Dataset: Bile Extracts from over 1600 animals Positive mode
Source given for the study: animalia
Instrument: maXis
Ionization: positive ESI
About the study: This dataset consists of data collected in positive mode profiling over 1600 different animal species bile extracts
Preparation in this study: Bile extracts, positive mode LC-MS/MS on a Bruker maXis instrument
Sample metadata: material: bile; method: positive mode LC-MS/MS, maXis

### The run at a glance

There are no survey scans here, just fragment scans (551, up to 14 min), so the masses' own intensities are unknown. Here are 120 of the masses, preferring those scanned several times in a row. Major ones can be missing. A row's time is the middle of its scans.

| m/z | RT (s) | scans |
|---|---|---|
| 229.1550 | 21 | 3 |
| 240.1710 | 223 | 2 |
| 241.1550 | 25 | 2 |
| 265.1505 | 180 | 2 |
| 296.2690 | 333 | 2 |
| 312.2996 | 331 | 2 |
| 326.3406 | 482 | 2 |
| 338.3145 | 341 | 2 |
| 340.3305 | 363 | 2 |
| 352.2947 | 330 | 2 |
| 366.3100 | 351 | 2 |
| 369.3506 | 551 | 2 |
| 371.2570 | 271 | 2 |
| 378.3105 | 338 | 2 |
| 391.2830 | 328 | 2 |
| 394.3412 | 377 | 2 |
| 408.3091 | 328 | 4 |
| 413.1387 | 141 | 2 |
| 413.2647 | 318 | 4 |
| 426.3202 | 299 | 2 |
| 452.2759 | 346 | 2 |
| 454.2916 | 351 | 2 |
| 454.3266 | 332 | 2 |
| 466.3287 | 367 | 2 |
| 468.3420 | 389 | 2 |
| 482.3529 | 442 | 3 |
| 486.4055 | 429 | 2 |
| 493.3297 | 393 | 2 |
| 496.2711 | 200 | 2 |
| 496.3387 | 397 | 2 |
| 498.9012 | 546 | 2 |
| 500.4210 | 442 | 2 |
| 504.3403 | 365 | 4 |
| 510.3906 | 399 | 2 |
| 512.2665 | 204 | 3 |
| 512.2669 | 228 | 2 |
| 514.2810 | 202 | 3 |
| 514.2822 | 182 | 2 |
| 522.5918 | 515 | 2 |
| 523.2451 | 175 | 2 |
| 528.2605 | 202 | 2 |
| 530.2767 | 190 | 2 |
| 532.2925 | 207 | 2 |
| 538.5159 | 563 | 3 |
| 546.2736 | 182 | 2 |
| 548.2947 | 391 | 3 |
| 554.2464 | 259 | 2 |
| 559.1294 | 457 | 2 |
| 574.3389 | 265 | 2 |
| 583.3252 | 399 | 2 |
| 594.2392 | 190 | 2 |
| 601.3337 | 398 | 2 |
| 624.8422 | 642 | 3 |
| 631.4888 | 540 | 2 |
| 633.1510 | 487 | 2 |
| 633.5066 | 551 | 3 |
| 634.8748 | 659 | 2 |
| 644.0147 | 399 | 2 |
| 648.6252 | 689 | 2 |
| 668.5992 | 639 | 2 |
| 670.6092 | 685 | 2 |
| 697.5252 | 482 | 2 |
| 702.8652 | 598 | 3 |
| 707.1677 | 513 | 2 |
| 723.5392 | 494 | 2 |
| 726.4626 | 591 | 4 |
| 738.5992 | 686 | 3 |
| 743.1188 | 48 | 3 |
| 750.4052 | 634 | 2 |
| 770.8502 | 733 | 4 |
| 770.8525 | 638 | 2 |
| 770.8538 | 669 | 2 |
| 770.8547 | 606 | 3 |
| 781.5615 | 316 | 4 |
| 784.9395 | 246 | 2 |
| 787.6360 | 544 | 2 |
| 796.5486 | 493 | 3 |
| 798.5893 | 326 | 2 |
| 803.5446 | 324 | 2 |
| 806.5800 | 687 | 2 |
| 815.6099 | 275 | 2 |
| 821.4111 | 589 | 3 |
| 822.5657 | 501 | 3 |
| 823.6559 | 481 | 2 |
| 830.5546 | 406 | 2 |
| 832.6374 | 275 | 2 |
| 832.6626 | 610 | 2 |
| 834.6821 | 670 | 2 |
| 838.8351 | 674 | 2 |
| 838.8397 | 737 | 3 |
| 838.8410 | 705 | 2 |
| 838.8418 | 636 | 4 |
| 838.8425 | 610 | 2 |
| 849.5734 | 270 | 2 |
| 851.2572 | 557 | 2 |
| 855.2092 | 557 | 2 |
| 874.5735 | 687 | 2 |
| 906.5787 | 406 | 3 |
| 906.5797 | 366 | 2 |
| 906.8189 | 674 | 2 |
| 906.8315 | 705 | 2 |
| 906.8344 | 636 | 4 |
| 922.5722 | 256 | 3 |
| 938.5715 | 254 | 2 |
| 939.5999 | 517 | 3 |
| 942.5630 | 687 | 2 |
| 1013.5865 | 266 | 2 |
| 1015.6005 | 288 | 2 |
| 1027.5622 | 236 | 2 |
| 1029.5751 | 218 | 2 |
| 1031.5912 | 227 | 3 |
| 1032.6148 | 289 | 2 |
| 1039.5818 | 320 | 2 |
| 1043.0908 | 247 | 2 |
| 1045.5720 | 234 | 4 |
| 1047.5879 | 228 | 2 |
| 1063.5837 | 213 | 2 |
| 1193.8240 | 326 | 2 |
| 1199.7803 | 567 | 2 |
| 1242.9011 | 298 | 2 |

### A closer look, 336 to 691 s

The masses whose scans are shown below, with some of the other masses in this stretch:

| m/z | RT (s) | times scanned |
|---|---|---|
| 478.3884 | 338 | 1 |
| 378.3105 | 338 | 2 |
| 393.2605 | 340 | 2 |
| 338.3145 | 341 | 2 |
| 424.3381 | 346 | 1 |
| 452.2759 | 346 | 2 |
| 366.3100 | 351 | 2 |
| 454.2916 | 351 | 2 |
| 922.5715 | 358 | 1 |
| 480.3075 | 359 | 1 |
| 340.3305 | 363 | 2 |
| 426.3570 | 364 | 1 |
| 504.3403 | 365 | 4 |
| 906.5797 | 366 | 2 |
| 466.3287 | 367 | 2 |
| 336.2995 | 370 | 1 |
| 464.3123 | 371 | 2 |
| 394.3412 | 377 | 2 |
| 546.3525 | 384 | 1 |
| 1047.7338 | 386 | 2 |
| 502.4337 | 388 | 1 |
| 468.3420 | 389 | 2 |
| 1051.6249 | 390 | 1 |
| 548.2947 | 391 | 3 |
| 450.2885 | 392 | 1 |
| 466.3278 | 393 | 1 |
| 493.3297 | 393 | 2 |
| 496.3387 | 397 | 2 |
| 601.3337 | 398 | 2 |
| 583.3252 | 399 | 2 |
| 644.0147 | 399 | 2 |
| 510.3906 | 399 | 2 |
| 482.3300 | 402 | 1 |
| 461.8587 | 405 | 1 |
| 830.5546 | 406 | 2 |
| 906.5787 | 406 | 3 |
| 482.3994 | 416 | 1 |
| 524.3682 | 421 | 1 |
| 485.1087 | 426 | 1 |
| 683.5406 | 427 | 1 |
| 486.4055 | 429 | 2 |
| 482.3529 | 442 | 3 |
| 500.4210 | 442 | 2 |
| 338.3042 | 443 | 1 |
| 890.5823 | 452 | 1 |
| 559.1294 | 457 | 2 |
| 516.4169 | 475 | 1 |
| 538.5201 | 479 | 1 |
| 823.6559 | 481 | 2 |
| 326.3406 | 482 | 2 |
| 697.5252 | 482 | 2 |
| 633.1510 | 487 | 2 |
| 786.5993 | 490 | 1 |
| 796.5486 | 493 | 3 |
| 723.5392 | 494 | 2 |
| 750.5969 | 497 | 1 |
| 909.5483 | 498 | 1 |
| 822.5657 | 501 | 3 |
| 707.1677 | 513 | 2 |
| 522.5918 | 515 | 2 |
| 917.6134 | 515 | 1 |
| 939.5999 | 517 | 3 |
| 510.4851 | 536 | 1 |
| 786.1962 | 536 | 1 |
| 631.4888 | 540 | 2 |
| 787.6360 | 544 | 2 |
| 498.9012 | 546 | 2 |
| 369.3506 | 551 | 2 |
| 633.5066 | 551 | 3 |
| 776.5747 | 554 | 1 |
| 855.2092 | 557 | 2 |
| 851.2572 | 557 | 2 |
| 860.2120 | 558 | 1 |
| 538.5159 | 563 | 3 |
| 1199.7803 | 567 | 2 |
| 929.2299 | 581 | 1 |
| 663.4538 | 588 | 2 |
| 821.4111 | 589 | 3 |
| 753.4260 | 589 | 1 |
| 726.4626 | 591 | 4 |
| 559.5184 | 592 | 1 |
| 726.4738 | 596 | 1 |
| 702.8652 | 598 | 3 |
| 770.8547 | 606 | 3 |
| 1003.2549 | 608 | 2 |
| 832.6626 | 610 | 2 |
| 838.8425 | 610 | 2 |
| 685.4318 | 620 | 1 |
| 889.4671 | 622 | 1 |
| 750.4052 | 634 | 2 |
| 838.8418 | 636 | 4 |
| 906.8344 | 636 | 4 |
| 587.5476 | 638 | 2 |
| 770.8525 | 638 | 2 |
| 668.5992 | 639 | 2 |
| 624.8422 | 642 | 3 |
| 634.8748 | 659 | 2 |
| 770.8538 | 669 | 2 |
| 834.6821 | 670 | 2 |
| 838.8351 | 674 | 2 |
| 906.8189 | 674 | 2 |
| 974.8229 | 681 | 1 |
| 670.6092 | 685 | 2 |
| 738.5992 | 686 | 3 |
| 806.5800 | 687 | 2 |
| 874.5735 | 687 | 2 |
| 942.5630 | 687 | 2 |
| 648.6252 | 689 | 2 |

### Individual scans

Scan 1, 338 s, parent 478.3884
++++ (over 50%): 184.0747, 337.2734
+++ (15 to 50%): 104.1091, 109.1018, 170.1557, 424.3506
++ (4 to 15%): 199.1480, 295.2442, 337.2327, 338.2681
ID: Small ions: 109.1018 C8H13+.

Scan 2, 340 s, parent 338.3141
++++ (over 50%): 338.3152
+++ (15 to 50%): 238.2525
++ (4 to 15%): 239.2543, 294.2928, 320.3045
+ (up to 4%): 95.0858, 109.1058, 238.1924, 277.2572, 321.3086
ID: Candidate ion formulas, none certain: C20H40N3O+ 0.74. The first would be C20H39N3O as [M+H]+. Assuming C20H40N3O+: assigned ions: 320.3045 C20H38N3+, 238.2525 C16H32N+, 238.1924 C13H24N3O+, 95.0858 C7H11+. Mass differences fit H2O to 320.3045.

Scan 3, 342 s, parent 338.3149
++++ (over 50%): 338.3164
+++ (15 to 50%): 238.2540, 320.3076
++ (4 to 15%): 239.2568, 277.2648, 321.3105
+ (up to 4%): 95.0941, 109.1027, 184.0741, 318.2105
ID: Candidate ion formulas, none certain: C20H40N3O+ 0.88. The first would be C20H39N3O as [M+H]+. Assuming C20H40N3O+: fragments: 320.3076 C20H38N3+, 277.2648 C18H33N2+, 238.2540 C16H32N+.

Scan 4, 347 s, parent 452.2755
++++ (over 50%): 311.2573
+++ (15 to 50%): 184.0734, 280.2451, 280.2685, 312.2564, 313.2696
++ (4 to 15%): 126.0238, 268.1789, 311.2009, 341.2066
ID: Best ion formula, uncertain: C21H43NO7P+. Class: Glycerophospholipids.
Peaks:
  184.0734 = C5H15NO4P+
  311.2573 = C19H35O3+
  341.2066 = C15H34O6P+

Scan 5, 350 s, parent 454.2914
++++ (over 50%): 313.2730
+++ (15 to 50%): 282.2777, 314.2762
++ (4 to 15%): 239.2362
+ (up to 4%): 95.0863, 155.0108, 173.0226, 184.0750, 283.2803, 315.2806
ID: lysophosphatidylethanolamine; LPE 16:0; C21H44NO7P; [M+H]+.
Peaks:
  239.2362 = C16H31O+
  282.2777 = C18H36NO+
  313.2730 = C19H37O3+

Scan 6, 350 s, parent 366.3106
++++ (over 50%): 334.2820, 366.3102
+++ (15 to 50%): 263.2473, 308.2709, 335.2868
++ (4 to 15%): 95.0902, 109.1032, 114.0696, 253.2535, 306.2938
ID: Best ion formula, uncertain: C21H40N3O2+. A better scan would help confirm this.

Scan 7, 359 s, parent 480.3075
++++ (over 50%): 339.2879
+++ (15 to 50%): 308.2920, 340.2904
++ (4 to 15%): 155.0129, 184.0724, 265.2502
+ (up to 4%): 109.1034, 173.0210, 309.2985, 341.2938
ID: lysophosphatidylethanolamine; LPE 18:1; C23H46NO7P; [M+H]+.
Peaks:
  339.2879 = C21H39O3+

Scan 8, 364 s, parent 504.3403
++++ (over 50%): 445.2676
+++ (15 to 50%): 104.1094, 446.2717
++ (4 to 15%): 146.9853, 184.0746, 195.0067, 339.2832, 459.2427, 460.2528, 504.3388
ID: Likely formula C24H52NO6P ([M+Na]+, ion C24H52NNaO6P+). Class: Glycerophospholipids.
Peaks:
  146.9853 = C4H4O4P+
  445.2676 = C21H43NaO6P+
  504.3388 = precursor

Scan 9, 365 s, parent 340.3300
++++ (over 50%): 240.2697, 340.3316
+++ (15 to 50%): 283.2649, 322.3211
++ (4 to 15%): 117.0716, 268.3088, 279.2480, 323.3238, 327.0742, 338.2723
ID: Best ion formula, uncertain: C20H42N3O+. A better scan would help confirm this.

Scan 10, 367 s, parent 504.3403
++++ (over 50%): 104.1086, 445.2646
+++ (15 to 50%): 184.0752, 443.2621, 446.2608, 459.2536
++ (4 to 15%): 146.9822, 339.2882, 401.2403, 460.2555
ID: Composition C24H52NNaO6P+; not identified further. A better scan would help confirm this.

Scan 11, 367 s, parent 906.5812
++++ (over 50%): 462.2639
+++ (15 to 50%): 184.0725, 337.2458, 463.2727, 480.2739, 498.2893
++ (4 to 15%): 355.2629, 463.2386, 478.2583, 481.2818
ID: Best ion formula, uncertain: C50H85NO11P+.
Peaks:
  184.0725 = C5H15NO4P+
  481.2818 = C26H41O8+

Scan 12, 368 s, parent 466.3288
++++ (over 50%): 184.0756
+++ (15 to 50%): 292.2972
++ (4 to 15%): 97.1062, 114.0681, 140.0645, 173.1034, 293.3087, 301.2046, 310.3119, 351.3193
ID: Best ion formula, uncertain: C23H49NO6P+. A better scan would help confirm this.

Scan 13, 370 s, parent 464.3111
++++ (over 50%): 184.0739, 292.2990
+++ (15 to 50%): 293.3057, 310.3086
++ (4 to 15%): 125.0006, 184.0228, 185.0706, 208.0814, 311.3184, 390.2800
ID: Composition C23H47NO6P+; not identified further. Class: Glycerophospholipids.
Peaks:
  125.0006 = C2H6O4P+
  184.0739 = C5H15NO4P+
  292.2990 = C20H38N+
  310.3086 = C20H40NO+

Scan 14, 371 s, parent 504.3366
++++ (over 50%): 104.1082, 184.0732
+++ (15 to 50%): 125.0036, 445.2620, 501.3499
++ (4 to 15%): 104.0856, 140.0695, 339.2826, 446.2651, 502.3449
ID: Mass differences fit C3H9N to 445.2620. Small ions: 104.1082 C5H14NO+.

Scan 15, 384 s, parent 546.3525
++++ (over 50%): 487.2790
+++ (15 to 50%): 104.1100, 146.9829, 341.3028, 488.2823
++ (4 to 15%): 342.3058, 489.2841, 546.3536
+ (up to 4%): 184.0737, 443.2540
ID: [M+Na]+ of LPC 18:0, C26H54NO7P; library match, given at the level the spectrum supports. (lysophosphatidylcholine).
Peaks:
  146.9829 = C2H5NaO4P+
  341.3028 = C21H41O3+
  443.2540 = C21H41NaO6P+
  487.2790 = C23H45NaO7P+
  546.3536 = precursor

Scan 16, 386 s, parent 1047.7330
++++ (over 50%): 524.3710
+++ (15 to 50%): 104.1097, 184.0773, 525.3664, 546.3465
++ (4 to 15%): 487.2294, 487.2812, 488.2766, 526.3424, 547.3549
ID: Comes out with scan 15, and the two masses fit one molecule, C26H54NO7P, as [M+Na]+ there and [2M+H]+ here. That would make the ion C52H109N2O14P2+.

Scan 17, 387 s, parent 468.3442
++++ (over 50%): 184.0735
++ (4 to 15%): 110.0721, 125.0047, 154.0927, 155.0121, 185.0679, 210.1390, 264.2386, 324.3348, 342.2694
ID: Best ion formula, uncertain: C23H51NO6P+.
Peaks:
  184.0735 = C5H15NO4P+

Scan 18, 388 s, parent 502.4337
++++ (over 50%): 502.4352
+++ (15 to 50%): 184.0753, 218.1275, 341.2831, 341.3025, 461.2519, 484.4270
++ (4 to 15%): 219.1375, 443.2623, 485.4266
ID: Mass differences fit H2O to 484.4270.

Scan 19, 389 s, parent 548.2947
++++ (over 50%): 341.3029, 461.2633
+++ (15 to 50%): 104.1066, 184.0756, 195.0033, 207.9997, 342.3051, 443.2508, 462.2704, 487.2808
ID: A weak lead: LPS 18:0, C24H48NO9P, [M+Na]+.
Peaks:
  104.1066 = C5H14NO+
  184.0756 = C12H10NO+
  195.0033 = C3H9NaO6P+
  341.3029 = C21H41O3+
  487.2808 = C23H45NaO7P+

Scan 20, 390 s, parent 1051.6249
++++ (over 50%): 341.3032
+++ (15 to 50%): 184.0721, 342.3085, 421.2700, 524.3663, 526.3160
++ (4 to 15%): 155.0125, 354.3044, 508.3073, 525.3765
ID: Appears at about the same time as scan 19, and the two masses fit one molecule, C24H48NO9P, as [M+Na]+ there and [2M+H]+ here. That would make the ion C48H97N2O18P2+.
Peaks:
  184.0721 = C5H15NO4P+
  341.3032 = C21H41O3+

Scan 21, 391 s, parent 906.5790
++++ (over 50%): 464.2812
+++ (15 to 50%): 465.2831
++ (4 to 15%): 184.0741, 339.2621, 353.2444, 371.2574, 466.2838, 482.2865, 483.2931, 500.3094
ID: Best ion formula, uncertain: C50H84NO11S+. A better scan would help confirm this.
Peaks:
  371.2574 = C24H35O3+
  500.3094 = C22H46NO11+
Ranked candidates for C50H83NO11S [M+H]+:
  CC(CCC(=O)OC1CCC2(C)C(C1)CC(O)C1C2CC(O)C2(C)C(C(C)CCC(=O)NCCS(=O)(=O)O)CCC12)C1CCC2C3C(O)CC4CC(O)CCC4(C)C3CC(O)C12C 0.35
  CC(CCC(=O)NCCS(=O)(=O)OC1CCC2(C)C(C1)CC(O)C1C2CC(O)C2(C)C(C(C)CCC(=O)O)CCC12)C1CCC2C3C(O)CC4CC(O)CCC4(C)C3CC(O)C12C 0.07
  not listed 0.58

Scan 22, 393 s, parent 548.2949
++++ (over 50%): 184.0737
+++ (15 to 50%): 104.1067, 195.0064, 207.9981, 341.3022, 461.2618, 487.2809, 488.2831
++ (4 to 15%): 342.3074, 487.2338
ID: Best ion formula, uncertain: C24H48NNaO9P+.
Peaks:
  104.1067 = C5H14NO+
  207.9981 = C3H8NNaO6P+
  487.2809 = C23H45NaO7P+

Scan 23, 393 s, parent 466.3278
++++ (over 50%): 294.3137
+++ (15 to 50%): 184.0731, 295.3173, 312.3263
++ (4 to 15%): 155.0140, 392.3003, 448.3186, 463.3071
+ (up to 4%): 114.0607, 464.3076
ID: Likely formula C23H48NO6P ([M+H]+, ion C23H49NO6P+). Class: Glycerophospholipids.
Peaks:
  184.0731 = C5H15NO4P+
  294.3137 = C20H40N+
  312.3263 = C20H42NO+
  448.3186 = C23H47NO5P+
Ranked candidates for C23H48NO6P [M+H]+:
  CCCCCCCCC=CCCCCCCCCNCCOP(=O)(O)OCC(O)CO (in silico) 0.09
  not listed 0.91

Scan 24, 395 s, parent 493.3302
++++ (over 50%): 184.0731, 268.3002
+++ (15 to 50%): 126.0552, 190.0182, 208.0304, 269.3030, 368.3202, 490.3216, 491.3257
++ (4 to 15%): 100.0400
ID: Candidate ion formulas, none certain: C24H49N2O6S+ 0.15. Small ions: 100.0400 C4H6NO2+.

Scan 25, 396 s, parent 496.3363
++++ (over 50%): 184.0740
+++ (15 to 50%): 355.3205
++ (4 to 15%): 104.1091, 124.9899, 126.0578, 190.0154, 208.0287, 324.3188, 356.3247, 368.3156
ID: Composition C24H51NO7P+; not identified further. Class: Glycerophospholipids.
Peaks:
  184.0740 = C5H15NO4P+
  355.3205 = C22H43O3+
  368.3156 = C22H42NO3+

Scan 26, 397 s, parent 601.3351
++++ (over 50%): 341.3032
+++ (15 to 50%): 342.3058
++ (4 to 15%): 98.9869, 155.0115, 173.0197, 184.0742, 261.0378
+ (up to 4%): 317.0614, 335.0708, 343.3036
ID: Probably LPI 18:0, C27H53O12P, as [M+H]+.
Peaks:
  155.0115 = C3H8O5P+
  173.0197 = C3H10O6P+
  341.3032 = C21H41O3+

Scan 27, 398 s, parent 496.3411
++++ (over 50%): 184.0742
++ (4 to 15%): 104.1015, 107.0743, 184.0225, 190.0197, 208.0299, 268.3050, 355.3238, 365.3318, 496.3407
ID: Composition C24H51NO7P+; not identified further. A better scan would help confirm this.
Peaks:
  184.0742 = C5H15NO4P+
  496.3407 = precursor

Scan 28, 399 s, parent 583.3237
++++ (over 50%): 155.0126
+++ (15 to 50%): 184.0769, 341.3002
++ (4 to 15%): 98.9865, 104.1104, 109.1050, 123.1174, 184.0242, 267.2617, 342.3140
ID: Probably LPI 18:0, C27H53O12P, as [M+H-H2O]+. A better scan would help confirm this.
Peaks:
  123.1174 = C9H15+

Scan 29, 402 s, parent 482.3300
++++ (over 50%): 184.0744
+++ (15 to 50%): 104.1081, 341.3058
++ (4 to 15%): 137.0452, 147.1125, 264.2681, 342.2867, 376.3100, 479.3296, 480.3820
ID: Small ions: 147.1125 C6H15N2O2+, 104.1081 C5H14NO+.

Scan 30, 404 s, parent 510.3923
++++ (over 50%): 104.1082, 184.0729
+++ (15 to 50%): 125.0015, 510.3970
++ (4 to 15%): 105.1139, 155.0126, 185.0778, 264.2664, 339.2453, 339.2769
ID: Probably LPC O-18:0, C26H56NO6P, as [M+H]+.
Peaks:
  104.1082 = C5H14NO+
  184.0729 = C5H15NO4P+
  510.3970 = precursor

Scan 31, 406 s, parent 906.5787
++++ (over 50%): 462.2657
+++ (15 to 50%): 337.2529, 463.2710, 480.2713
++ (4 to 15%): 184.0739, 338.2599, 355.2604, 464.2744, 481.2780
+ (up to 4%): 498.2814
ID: [M+H]+ of C50H83NO11S; best candidate, uncertain: CC(CCC(=O)OC1CCC2(C)C(C1)CC(O)C1C2CC(O)C2(C)C(C(C)CCC(=O)NCCS(=O)(=O)O)CCC12)C1CCC2C3C(O)CC4CC(O)CCC4(C)C3CC(O)C12C. Class: Steroids and steroid derivatives.
Peaks:
  337.2529 = C24H33O+
Ranked candidates for C50H83NO11S [M+H]+:
  CC(CCC(=O)OC1CCC2(C)C(C1)CC(O)C1C2CC(O)C2(C)C(C(C)CCC(=O)NCCS(=O)(=O)O)CCC12)C1CCC2C3C(O)CC4CC(O)CCC4(C)C3CC(O)C12C 0.67
  CC(CCC(=O)NCCS(=O)(=O)OC1CCC2(C)C(C1)CC(O)C1C2CC(O)C2(C)C(C(C)CCC(=O)O)CCC12)C1CCC2C3C(O)CC4CC(O)CCC4(C)C3CC(O)C12C 0.12
  not listed 0.21

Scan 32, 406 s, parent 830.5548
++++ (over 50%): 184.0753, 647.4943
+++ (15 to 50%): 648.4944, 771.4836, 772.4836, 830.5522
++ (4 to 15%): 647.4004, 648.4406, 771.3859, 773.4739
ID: Best ion formula, uncertain: C42H82NNaO11P+.
Peaks:
  184.0753 = C12H10NO+
  771.4836 = C39H73NaO11P+
  830.5522 = precursor

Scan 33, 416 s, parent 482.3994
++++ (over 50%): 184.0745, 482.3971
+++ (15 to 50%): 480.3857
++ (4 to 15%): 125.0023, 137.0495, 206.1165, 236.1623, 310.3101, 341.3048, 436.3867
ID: No annotation.

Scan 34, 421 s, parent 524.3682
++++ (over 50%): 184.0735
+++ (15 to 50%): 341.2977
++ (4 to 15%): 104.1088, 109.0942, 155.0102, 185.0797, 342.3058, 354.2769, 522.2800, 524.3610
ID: Composition C26H55NO7P+; not identified further. Class: Glycerophospholipids.
Peaks:
  155.0102 = C3H8O5P+
  184.0735 = C5H15NO4P+
  354.2769 = C17H41NO4P+

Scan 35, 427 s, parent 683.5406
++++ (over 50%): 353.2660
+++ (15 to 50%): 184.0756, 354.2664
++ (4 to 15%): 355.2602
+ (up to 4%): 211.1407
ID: Composition C38H76NaO8+; not identified further.

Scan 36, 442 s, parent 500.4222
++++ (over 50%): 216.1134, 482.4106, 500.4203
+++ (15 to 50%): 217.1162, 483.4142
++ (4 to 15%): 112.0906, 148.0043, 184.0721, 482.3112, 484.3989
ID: Candidate ion formulas, none certain: C31H54N3O2+ 0.19. Mass differences fit H2O to 482.4106.

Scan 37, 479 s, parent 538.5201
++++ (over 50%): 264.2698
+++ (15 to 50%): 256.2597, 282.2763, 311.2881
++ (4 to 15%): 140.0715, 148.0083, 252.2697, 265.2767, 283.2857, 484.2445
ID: [M+H]+ of Cer 18:1;O2/16:0, C34H67NO3 (rule-based lipid annotation).
Peaks:
  140.0715 = C7H10NO2+
  252.2697 = C17H34N+
  264.2698 = C18H34N+

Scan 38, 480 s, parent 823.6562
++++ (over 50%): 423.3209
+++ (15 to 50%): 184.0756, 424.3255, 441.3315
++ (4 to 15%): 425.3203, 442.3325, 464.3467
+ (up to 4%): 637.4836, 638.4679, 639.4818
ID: Composition C54H88NaO4+; not identified further. Class: Steroids and steroid derivatives.
Peaks:
  423.3209 = C27H44NaO2+
  441.3315 = C27H46NaO3+

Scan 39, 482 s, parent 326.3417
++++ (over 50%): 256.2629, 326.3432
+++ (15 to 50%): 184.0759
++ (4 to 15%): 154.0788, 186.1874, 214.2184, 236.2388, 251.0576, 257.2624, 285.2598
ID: Likely formula C21H43NO ([M+H]+, ion C21H44NO+).
Peaks:
  256.2629 = C16H34NO+
  326.3432 = precursor
Ranked candidates for C21H43NO [M+H]+:
  N-octyltridecanamide, CCCCCCCCCCCCC(=O)NCCCCCCCC 0.08
  amylamine-C16:0, CCCCCCCCCCCCCCCC(=O)NCCCCC 0.04
  not listed 0.88

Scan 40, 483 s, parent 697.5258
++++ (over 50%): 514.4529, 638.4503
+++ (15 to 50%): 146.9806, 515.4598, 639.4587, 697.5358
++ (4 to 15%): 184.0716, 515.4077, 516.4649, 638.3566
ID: Likely formula C37H75N2O6P ([M+Na]+, ion C37H75N2NaO6P+).
Peaks:
  638.4503 = C34H66NNaO6P+

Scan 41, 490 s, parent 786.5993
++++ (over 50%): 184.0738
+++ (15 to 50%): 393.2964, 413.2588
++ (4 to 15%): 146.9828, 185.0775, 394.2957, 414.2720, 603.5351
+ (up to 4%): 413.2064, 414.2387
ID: Composition C44H85NO8P+; not identified further. Class: Glycerophospholipids.
Peaks:
  184.0738 = C5H15NO4P+
  394.2957 = C23H40NO4+
  603.5351 = C39H71O4+

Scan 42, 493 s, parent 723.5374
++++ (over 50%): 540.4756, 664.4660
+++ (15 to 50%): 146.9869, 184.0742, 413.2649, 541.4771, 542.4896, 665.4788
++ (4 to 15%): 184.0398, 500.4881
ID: Likely formula C39H77N2O6P ([M+Na]+, ion C39H77N2NaO6P+). Class: Sphingolipids.
Peaks:
  184.0398 = C11H6NO2+
  664.4660 = C36H68NNaO6P+

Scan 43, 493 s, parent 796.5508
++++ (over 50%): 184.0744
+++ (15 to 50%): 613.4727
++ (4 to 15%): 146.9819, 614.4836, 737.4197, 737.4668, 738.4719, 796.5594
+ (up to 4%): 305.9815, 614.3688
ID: Best ion formula, uncertain: C42H80NNaO9P+.
Peaks:
  146.9819 = C2H5NaO4P+
  738.4719 = C38H70NNaO9P+

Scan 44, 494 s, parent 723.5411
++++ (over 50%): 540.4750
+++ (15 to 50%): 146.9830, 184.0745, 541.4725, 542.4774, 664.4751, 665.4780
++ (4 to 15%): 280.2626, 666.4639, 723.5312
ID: Likely formula C39H77N2O6P ([M+Na]+, ion C39H77N2NaO6P+). Class: Sphingolipids. A better scan would help confirm this.

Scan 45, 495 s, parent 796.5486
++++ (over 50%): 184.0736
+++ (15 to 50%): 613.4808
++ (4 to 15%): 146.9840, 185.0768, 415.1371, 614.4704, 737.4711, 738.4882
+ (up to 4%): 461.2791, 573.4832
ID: Best ion formula, uncertain: C44H79NO9P+. A better scan would help confirm this.
Peaks:
  146.9840 = C4H4O4P+
  184.0736 = C5H15NO4P+
  614.4704 = C38H65NO3P+
  737.4711 = C41H70O9P+

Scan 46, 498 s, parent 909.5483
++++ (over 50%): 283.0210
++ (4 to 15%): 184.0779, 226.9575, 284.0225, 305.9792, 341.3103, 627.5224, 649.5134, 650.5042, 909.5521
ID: Likely formula C47H83O13P ([M+Na]+, ion C47H83NaO13P+).

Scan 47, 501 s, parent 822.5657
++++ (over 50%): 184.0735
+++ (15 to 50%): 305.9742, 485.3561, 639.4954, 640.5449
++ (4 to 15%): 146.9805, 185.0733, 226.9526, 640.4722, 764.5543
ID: Likely formula C46H80NO9P ([M+H]+, ion C46H81NO9P+).
Peaks:
  146.9805 = C3HNO6+•
  184.0735 = C5H15NO4P+
  764.5543 = C44H79NO7P+

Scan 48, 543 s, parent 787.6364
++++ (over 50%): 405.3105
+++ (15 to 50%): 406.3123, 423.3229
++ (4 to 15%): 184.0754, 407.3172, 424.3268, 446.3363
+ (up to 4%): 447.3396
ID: Composition C54H84NaO2+; not identified further. Class: Steroids and steroid derivatives.
Peaks:
  405.3105 = C27H42NaO+

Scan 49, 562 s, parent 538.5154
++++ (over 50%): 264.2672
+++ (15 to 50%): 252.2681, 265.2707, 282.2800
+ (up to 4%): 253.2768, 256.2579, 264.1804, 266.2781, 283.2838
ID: ceramide; Cer 18:1;O2/16:0; C34H67NO3; [M+H]+.
Peaks:
  252.2681 = C17H34N+
  264.2672 = C18H34N+
  282.2800 = C18H36NO+

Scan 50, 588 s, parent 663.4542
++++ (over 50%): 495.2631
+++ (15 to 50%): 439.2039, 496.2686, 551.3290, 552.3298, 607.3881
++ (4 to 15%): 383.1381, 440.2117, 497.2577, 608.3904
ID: Level 2: Tris(2,4-di-tert-butylphenyl)phosphate | C42H63O4P | [M+H]+ | CC(C)(C)c1ccc(OP(=O)(Oc2ccc(C(C)(C)C)cc2C(C)(C)C)Oc2ccc(C(C)(C)C)cc2C(C)(C)C)c(C(C)(C)C)c1. Compound class: Organic phosphoric acids and derivatives.
Peaks:
  383.1381 = C22H24O4P+
  439.2039 = C26H32O4P+
  495.2631 = C30H40O4P+
  551.3290 = C34H48O4P+
  607.3881 = C38H56O4P+

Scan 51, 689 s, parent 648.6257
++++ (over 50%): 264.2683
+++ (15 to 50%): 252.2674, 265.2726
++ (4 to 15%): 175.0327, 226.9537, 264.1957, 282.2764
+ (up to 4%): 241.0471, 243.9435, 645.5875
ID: Cer 18:1;O2/24:1, C42H81NO3, [M+H]+; ceramide by its class-specific fragments.
Peaks:
  252.2674 = C17H34N+
  264.1957 = C16H26NO2+
  264.2683 = C18H34N+

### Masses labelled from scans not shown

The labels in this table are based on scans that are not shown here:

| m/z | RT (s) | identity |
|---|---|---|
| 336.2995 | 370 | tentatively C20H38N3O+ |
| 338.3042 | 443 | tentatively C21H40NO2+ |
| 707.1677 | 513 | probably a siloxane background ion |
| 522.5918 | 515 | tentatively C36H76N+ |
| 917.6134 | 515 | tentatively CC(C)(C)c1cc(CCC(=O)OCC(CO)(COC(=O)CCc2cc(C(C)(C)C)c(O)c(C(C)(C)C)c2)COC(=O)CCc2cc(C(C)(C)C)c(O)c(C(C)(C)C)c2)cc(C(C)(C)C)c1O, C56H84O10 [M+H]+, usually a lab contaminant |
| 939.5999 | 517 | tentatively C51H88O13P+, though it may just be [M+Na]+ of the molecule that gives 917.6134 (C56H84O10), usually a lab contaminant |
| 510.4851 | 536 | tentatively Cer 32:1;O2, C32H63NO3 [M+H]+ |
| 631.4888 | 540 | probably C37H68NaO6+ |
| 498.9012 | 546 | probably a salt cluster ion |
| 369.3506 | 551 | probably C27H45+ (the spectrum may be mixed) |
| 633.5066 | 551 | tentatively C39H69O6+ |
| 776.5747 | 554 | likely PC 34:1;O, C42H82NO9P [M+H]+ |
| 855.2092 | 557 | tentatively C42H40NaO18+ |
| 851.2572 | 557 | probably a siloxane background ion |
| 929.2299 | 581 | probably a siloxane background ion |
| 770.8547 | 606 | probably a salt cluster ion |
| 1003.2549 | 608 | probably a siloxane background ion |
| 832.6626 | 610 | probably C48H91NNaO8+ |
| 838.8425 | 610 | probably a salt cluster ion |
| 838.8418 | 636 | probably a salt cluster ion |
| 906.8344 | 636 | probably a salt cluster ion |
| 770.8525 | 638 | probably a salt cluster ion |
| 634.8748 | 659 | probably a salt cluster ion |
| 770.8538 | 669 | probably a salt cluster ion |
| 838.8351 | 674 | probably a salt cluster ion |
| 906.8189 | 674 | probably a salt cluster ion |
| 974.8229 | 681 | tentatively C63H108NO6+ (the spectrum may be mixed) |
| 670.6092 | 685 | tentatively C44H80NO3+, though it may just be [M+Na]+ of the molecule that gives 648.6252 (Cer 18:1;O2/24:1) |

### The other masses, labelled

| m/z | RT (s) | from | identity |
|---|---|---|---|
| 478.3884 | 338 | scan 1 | no label |
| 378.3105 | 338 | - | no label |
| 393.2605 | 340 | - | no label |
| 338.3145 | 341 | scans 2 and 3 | no label |
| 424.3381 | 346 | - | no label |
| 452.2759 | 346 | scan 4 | tentatively C21H43NO7P+ |
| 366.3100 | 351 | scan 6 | tentatively C21H40N3O2+ |
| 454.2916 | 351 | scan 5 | LPE 16:0, C21H44NO7P [M+H]+ |
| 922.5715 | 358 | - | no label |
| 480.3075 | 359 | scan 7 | LPE 18:1, C23H46NO7P [M+H]+ |
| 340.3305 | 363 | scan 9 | tentatively C20H42N3O+ |
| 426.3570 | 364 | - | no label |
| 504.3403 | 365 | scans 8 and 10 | probably C24H52NO6P [M+Na]+ |
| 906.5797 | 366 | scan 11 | tentatively C50H85NO11P+ |
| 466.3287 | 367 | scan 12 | tentatively C23H49NO6P+ |
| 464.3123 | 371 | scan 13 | C23H47NO6P+ |
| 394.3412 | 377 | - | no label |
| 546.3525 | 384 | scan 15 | putatively LPC 18:0, C26H54NO7P [M+Na]+ |
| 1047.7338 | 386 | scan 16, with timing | probably [2M+H]+ of the molecule that gives 546.3525 (putatively LPC 18:0) |
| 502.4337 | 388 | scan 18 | no label |
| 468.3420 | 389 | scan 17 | tentatively C23H51NO6P+ |
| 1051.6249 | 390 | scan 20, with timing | probably [2M+H]+ of the molecule that gives 548.2947 (tentatively LPS 18:0) |
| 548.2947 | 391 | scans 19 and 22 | tentatively LPS 18:0, C24H48NO9P [M+Na]+ |
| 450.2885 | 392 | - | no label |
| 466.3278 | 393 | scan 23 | probably C23H48NO6P [M+H]+ |
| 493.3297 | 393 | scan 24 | no label |
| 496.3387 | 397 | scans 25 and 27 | C24H51NO7P+ |
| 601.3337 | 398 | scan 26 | likely LPI 18:0, C27H53O12P [M+H]+ |
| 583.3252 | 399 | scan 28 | likely LPI 18:0, C27H53O12P [M+H-H2O]+ |
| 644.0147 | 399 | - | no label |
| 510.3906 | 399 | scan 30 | likely LPC O-18:0, C26H56NO6P [M+H]+ |
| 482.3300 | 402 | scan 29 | no label |
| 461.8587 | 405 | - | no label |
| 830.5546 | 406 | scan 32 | tentatively C42H82NNaO11P+ |
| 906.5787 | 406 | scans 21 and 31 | tentatively CC(CCC(=O)OC1CCC2(C)C(C1)CC(O)C1C2CC(O)C2(C)C(C(C)CCC(=O)NCCS(=O)(=O)O)CCC12)C1CCC2C3C(O)CC4CC(O)CCC4(C)C3CC(O)C12C, C50H83NO11S [M+H]+ |
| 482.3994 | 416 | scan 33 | no label |
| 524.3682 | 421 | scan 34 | C26H55NO7P+ |
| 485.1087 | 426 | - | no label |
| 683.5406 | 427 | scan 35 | C38H76NaO8+ |
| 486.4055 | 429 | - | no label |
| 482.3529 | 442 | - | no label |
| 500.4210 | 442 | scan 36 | no label |
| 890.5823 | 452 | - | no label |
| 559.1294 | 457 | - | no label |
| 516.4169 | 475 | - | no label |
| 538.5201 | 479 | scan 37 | Cer 18:1;O2/16:0, C34H67NO3 [M+H]+ |
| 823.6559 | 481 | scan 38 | C54H88NaO4+ |
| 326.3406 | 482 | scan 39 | probably C21H43NO [M+H]+ |
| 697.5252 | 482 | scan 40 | probably C37H75N2O6P [M+Na]+ |
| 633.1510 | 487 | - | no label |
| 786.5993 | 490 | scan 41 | C44H85NO8P+ |
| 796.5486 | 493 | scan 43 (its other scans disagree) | tentatively C42H80NNaO9P+ |
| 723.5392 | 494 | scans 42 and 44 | probably C39H77N2O6P [M+Na]+ |
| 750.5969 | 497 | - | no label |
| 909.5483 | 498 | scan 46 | probably C47H83O13P [M+Na]+ |
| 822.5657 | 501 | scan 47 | probably C46H80NO9P [M+H]+ |
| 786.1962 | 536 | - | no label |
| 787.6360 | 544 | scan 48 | C54H84NaO2+ |
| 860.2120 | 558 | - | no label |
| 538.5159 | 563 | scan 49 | Cer 18:1;O2/16:0, C34H67NO3 [M+H]+ |
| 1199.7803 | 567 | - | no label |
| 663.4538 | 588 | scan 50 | putatively Tris(2,4-di-tert-butylphenyl)phosphate, C42H63O4P [M+H]+, usually a lab contaminant |
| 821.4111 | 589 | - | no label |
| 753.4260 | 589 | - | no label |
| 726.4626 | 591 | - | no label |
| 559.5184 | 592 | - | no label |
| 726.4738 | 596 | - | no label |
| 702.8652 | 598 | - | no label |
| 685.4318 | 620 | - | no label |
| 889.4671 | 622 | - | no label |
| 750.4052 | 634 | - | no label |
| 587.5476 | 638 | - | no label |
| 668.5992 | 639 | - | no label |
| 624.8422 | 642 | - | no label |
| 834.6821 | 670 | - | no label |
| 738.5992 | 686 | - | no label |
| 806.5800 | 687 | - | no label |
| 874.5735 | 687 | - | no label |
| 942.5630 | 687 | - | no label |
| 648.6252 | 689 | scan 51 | Cer 18:1;O2/24:1, C42H81NO3 [M+H]+ |

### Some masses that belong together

- At 384 s, 2 masses probably come from one molecule, putatively LPC 18:0 (C26H54NO7P): 546.3525 [M+Na]+ and 1047.7338 [2M+H]+.
- At 391 s, 2 masses probably come from one molecule, tentatively LPS 18:0 (C24H48NO9P): 548.2947 [M+Na]+ and 1051.6249 [2M+H]+.